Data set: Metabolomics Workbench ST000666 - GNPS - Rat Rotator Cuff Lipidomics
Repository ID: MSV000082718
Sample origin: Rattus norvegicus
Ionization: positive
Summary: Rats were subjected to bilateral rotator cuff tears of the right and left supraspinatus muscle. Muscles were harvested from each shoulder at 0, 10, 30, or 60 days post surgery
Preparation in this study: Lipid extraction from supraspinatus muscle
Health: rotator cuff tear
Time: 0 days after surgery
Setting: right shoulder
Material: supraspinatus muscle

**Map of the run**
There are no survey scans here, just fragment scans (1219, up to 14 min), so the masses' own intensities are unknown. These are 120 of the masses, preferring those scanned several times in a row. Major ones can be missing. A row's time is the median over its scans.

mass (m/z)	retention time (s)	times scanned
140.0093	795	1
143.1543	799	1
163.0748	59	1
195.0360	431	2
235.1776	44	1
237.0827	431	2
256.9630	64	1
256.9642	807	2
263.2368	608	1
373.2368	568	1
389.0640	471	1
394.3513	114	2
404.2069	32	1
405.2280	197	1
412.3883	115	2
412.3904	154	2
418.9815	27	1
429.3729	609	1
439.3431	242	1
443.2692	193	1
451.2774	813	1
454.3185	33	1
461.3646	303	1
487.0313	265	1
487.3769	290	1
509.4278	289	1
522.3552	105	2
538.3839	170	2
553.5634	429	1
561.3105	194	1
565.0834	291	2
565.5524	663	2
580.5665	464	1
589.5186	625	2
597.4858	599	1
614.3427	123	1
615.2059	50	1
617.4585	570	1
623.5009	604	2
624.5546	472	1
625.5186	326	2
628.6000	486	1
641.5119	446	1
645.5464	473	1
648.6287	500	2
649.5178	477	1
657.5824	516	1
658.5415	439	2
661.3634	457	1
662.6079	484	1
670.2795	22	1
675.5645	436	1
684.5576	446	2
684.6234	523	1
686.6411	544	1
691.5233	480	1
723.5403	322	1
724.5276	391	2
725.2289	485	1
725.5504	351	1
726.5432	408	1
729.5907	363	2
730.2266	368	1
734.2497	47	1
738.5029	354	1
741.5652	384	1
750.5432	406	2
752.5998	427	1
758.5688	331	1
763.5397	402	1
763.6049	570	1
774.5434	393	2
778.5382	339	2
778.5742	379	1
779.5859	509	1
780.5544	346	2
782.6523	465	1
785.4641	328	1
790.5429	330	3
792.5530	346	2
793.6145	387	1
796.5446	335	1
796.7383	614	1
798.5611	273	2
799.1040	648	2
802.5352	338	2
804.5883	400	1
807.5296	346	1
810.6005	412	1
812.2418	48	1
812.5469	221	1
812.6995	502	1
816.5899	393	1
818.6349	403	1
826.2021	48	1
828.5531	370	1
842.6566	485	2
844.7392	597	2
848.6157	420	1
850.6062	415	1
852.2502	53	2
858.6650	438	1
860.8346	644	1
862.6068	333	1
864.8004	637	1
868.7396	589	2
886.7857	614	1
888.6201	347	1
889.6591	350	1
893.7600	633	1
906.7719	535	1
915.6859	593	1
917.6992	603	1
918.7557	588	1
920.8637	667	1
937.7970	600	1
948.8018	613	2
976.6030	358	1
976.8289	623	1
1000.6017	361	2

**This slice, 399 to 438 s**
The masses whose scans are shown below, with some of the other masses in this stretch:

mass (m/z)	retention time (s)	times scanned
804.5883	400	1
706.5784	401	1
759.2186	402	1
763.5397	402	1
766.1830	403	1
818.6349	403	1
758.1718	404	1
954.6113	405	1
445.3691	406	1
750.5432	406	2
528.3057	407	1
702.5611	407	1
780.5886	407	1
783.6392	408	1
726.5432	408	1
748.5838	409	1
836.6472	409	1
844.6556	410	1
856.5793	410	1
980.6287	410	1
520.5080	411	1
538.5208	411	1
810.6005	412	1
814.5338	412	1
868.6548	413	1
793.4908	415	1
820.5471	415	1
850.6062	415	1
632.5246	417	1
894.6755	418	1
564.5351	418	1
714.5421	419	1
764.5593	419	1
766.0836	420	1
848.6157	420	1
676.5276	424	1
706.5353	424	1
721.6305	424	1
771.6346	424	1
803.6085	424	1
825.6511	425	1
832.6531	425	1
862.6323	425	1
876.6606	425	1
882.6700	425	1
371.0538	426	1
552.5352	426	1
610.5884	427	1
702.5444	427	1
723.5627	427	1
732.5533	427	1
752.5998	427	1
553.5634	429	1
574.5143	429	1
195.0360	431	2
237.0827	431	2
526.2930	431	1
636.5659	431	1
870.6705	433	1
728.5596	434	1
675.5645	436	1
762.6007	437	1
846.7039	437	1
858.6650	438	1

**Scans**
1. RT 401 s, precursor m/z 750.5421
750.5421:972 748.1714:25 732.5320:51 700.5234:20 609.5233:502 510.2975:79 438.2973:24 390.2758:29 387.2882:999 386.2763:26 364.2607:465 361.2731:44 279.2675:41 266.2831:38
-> Ion C43H77NO7P+, likely [M+H]+ of C43H76NO7P; structure open. (p = 0.99). Likely class: Glycerophospholipids.
Assigned peaks: 279.2675 C19H35O+; 361.2731 C23H37O3+; 364.2607 C18H39NO4P+; 387.2882 C25H39O3+; 510.2975 C27H45NO6P+; 609.5233 C41H69O3+; 732.5320 C43H75NO6P+; 750.5421 C43H77NO7P+ precursor

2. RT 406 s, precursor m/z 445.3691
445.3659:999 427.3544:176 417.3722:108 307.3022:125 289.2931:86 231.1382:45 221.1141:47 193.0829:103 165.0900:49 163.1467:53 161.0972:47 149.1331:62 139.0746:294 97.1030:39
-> The ion is C29H49O3+. This scan alone may not settle the call.

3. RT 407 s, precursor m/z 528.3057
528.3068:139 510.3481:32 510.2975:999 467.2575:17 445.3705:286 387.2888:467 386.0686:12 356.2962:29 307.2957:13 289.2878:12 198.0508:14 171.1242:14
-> Level 3: LPE 22:5 | C27H46NO7P | [M+H]+.
Assigned peaks: 387.2888 C25H39O3+; 510.2975 C27H45NO6P+; 528.3068 C27H47NO7P+ precursor

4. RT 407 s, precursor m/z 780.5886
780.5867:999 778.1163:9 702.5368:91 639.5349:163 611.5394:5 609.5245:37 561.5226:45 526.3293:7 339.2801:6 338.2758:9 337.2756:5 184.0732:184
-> Ion formula probably C45H83NO7P+. This scan alone may not settle the call. (p = 0.72).
Assigned peaks: 184.0732 C5H15NO4P+; 561.5226 C37H69O3+; 702.5368 C43H75O5P+•; 780.5867 C45H83NO7P+ precursor

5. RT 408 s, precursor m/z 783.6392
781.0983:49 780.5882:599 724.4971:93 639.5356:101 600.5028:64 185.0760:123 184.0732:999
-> SM 40:3;O2, C45H87N2O6P, [M+H]+; sphingomyelin by its class-specific fragments.
Assigned peaks: 184.0732 C5H15NO4P+

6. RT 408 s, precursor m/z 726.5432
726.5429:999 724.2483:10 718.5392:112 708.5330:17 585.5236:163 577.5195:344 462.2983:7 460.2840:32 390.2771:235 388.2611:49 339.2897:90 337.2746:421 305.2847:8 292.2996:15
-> Ion C41H77NO7P+, likely [M+H]+ of C41H76NO7P; structure open. (p = 0.96). Likely class: Glycerophospholipids.
Assigned peaks: 337.2746 C21H37O3+; 339.2897 C21H39O3+; 388.2611 C20H39NO4P+; 390.2771 C20H41NO4P+; 460.2840 C23H43NO6P+; 577.5195 C37H69O4+; 585.5236 C39H69O3+; 726.5429 C41H77NO7P+ precursor

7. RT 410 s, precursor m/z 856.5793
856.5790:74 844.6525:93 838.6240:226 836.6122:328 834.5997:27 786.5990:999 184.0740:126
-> Ion formula probably C48H84NNaO8P+. This scan alone may not settle the call.

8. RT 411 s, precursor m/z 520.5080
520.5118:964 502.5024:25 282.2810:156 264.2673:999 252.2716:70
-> Probably Cer 34:1;O2, C34H67NO3, as [M+H-H2O]+. (p = 0.75).
Assigned peaks: 264.2673 C18H34N+; 520.5118 C34H66NO2+ precursor

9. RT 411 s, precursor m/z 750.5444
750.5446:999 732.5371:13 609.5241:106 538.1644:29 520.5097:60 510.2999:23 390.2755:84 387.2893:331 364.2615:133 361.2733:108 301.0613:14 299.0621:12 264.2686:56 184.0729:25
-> The ion is C43H77NO7P+. (p = 1.00). Likely class: Glycerophospholipids.
Assigned peaks: 184.0729 C5H15NO4P+; 264.2686 C18H34N+; 301.0613 C16H14O4P+; 361.2733 C23H37O3+; 364.2615 C18H39NO4P+; 387.2893 C25H39O3+; 390.2755 C20H41NO4P+; 510.2999 C27H45NO6P+; 520.5097 C34H66NO2+; 609.5241 C41H69O3+; 750.5446 C43H77NO7P+ precursor

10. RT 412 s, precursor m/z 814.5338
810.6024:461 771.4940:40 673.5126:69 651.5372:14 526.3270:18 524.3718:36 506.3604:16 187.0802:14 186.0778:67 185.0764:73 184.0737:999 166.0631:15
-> The ion is C45H78NNaO8P+. (p = 0.92) Likely class: Glycerophospholipids. This ion alone may not settle the call.

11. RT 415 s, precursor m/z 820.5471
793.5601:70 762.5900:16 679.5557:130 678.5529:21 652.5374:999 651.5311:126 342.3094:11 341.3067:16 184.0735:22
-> Ion formula probably C46H79NO9P+.

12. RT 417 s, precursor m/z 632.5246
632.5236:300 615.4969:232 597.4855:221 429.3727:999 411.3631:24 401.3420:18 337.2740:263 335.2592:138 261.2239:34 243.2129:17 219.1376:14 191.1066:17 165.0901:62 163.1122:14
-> [M+NH4]+ of DG 18:2_18:3, C39H66O5 (rule-based lipid annotation).
Assigned peaks: 165.0901 C10H13O2+; 335.2592 C21H35O3+; 337.2740 C21H37O3+; 429.3727 C29H49O2+; 597.4855 C39H65O4+; 615.4969 C39H67O5+; 632.5236 C39H70NO5+ precursor

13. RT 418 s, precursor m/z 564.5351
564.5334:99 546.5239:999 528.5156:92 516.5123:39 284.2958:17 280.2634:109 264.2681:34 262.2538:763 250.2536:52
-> Tentatively the lipid Cer 36:2;O2 (C36H69NO3, [M+H]+). (p = 0.58).
Assigned peaks: 250.2536 C17H32N+; 262.2538 C18H32N+; 280.2634 C18H34NO+; 528.5156 C36H66NO+; 546.5239 C36H68NO2+; 564.5334 C36H70NO3+ precursor

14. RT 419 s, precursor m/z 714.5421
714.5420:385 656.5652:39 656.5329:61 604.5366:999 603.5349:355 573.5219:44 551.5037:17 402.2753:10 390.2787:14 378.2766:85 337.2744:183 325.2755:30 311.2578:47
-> Ion formula probably C40H77NO7P+. (p = 0.81). Likely class: Glycerophospholipids. This scan alone may not settle the call.
Assigned peaks: 311.2578 C19H35O3+; 337.2744 C21H37O3+; 378.2766 C19H41NO4P+; 573.5219 C38H69O3+; 603.5349 C39H71O4+; 714.5420 C40H77NO7P+ precursor

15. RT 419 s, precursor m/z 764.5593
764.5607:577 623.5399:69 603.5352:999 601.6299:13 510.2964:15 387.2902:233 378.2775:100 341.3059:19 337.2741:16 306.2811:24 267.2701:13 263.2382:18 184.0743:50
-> The ion is C44H79NO7P+. (p = 0.93). Likely class: Glycerophospholipids.
Assigned peaks: 184.0743 C5H15NO4P+; 387.2902 C25H39O3+; 603.5352 C39H71O4+; 623.5399 C42H71O3+; 764.5607 C44H79NO7P+ precursor

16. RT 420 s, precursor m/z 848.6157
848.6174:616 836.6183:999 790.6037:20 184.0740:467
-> Ion formula probably C49H87NO8P+.
Assigned peaks: 184.0740 C5H15NO4P+; 848.6174 C49H87NO8P+ precursor

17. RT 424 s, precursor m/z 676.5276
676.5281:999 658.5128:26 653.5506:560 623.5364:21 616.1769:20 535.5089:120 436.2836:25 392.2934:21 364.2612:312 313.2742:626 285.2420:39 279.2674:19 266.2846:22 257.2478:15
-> Ion C37H75NO7P+, likely [M+H]+ of C37H74NO7P; structure open. (p = 0.99). Likely class: Glycerophospholipids.
Assigned peaks: 285.2420 C17H33O3+; 313.2742 C19H37O3+; 364.2612 C18H39NO4P+; 535.5089 C35H67O3+; 676.5281 C37H75NO7P+ precursor

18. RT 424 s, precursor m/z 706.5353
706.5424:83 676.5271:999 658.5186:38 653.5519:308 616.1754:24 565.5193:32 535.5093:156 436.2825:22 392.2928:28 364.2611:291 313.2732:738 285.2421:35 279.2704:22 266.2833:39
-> Ion formula probably C38H77NO8P+. (p = 0.70). Likely class: Glycerophospholipids.
Assigned peaks: 313.2732 C19H37O3+; 364.2611 C18H39NO4P+; 535.5093 C35H67O3+; 676.5271 C37H75NO7P+; 706.5424 C38H77NO8P+ precursor

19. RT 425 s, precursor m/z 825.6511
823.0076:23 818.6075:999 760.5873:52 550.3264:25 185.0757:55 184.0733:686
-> Ion formula probably C47H90N2O7P+. This scan alone may not settle the call.

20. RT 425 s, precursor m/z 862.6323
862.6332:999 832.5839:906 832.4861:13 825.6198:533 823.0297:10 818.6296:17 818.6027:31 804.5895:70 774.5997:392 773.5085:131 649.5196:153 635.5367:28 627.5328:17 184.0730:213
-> Probably PC 42:6, C50H88NO8P, as [M+H]+. (p = 0.80).
Assigned peaks: 184.0730 C5H15NO4P+; 804.5895 C47H83NO7P+; 832.5839 C48H83NO8P+; 862.6332 C50H89NO8P+ precursor

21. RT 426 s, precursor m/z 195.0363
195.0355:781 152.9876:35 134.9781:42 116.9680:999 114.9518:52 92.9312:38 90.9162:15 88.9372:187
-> Likely inorganic or metal-containing ion. (p = 0.80)

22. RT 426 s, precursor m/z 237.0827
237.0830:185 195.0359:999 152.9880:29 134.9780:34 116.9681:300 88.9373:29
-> Likely inorganic or metal-containing ion. (p = 0.93)

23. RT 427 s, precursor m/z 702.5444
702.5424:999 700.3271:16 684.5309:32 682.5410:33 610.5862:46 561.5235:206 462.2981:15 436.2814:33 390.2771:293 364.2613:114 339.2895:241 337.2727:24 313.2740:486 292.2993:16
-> The ion is C39H77NO7P+. (p = 1.00). Likely class: Glycerophospholipids.
Assigned peaks: 313.2740 C19H37O3+; 337.2727 C21H37O3+; 339.2895 C21H39O3+; 364.2613 C18H39NO4P+; 390.2771 C20H41NO4P+; 436.2814 C21H43NO6P+; 561.5235 C37H69O3+; 684.5309 C39H75NO6P+; 702.5424 C39H77NO7P+ precursor

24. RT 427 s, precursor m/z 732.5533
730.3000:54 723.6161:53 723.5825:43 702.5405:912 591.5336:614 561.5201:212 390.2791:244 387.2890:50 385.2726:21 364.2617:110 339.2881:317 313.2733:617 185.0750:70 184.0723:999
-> The ion is C40H79NO8P+. (p = 0.97). Likely class: Glycerophospholipids.
Assigned peaks: 313.2733 C19H37O3+; 339.2881 C21H39O3+; 387.2890 C25H39O3+; 390.2791 C27H36NO+; 591.5336 C38H71O4+; 702.5405 C39H77NO7P+

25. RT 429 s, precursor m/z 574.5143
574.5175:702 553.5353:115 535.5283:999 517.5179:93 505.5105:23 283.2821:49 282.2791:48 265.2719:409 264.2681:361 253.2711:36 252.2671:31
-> Ion formula probably C35H69NNaO3+. This ion alone may not settle the call.

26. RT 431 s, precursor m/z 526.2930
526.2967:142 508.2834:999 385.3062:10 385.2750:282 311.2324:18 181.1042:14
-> Probably LPE 22:6, C27H44NO7P, as [M+H]+. This scan alone may not settle the call. (p = 0.81).
Assigned peaks: 385.2750 C25H37O3+; 508.2834 C27H43NO6P+; 526.2967 C27H45NO7P+ precursor

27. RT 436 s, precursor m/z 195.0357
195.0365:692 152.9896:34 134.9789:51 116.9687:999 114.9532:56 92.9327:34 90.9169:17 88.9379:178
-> Likely inorganic or metal-containing ion. (p = 0.80)

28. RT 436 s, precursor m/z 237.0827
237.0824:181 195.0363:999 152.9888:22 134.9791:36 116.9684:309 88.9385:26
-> Likely inorganic or metal-containing ion. (p = 0.93)

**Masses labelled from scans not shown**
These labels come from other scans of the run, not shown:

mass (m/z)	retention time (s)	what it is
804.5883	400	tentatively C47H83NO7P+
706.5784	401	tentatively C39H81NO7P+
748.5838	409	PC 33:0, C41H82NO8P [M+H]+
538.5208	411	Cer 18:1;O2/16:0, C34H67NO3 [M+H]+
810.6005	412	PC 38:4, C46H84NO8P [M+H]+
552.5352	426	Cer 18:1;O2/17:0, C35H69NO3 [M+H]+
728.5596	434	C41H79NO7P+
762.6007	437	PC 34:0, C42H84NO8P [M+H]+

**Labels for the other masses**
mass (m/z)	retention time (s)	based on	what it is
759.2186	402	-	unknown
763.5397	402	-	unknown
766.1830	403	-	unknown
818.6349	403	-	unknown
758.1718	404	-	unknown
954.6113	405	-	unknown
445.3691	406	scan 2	probably C29H49O3+
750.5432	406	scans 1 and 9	probably C43H76NO7P [M+H]+
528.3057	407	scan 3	LPE 22:5, C27H46NO7P [M+H]+
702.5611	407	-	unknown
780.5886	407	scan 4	tentatively C45H83NO7P+
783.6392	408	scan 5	SM 40:3;O2, C45H87N2O6P [M+H]+
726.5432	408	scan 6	probably C41H76NO7P [M+H]+
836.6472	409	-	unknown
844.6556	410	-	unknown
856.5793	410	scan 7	tentatively C48H84NNaO8P+
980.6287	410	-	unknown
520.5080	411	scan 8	likely Cer 34:1;O2, C34H67NO3 [M+H-H2O]+
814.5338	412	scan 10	probably C45H78NNaO8P+
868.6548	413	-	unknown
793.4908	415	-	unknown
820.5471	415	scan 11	tentatively C46H79NO9P+
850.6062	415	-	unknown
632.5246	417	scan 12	DG 18:2_18:3, C39H66O5 [M+NH4]+
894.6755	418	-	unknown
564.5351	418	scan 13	tentatively Cer 36:2;O2, C36H69NO3 [M+H]+
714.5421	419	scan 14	tentatively C40H77NO7P+
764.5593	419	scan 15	C44H79NO7P+
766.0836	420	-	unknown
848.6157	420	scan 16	tentatively C49H87NO8P+
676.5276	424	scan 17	probably C37H74NO7P [M+H]+
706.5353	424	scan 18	tentatively C38H77NO8P+
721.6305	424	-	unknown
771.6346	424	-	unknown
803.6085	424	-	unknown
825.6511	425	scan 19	tentatively C47H90N2O7P+
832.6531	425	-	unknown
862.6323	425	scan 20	likely PC 42:6, C50H88NO8P [M+H]+
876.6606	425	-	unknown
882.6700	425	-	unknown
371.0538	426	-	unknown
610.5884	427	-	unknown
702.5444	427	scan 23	C39H77NO7P+
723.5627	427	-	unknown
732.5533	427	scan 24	C40H79NO8P+
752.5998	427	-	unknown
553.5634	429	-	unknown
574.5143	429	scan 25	tentatively C35H69NNaO3+
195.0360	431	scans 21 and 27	probably an inorganic or metal-containing ion
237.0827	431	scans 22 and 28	probably an inorganic or metal-containing ion
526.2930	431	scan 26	likely LPE 22:6, C27H44NO7P [M+H]+
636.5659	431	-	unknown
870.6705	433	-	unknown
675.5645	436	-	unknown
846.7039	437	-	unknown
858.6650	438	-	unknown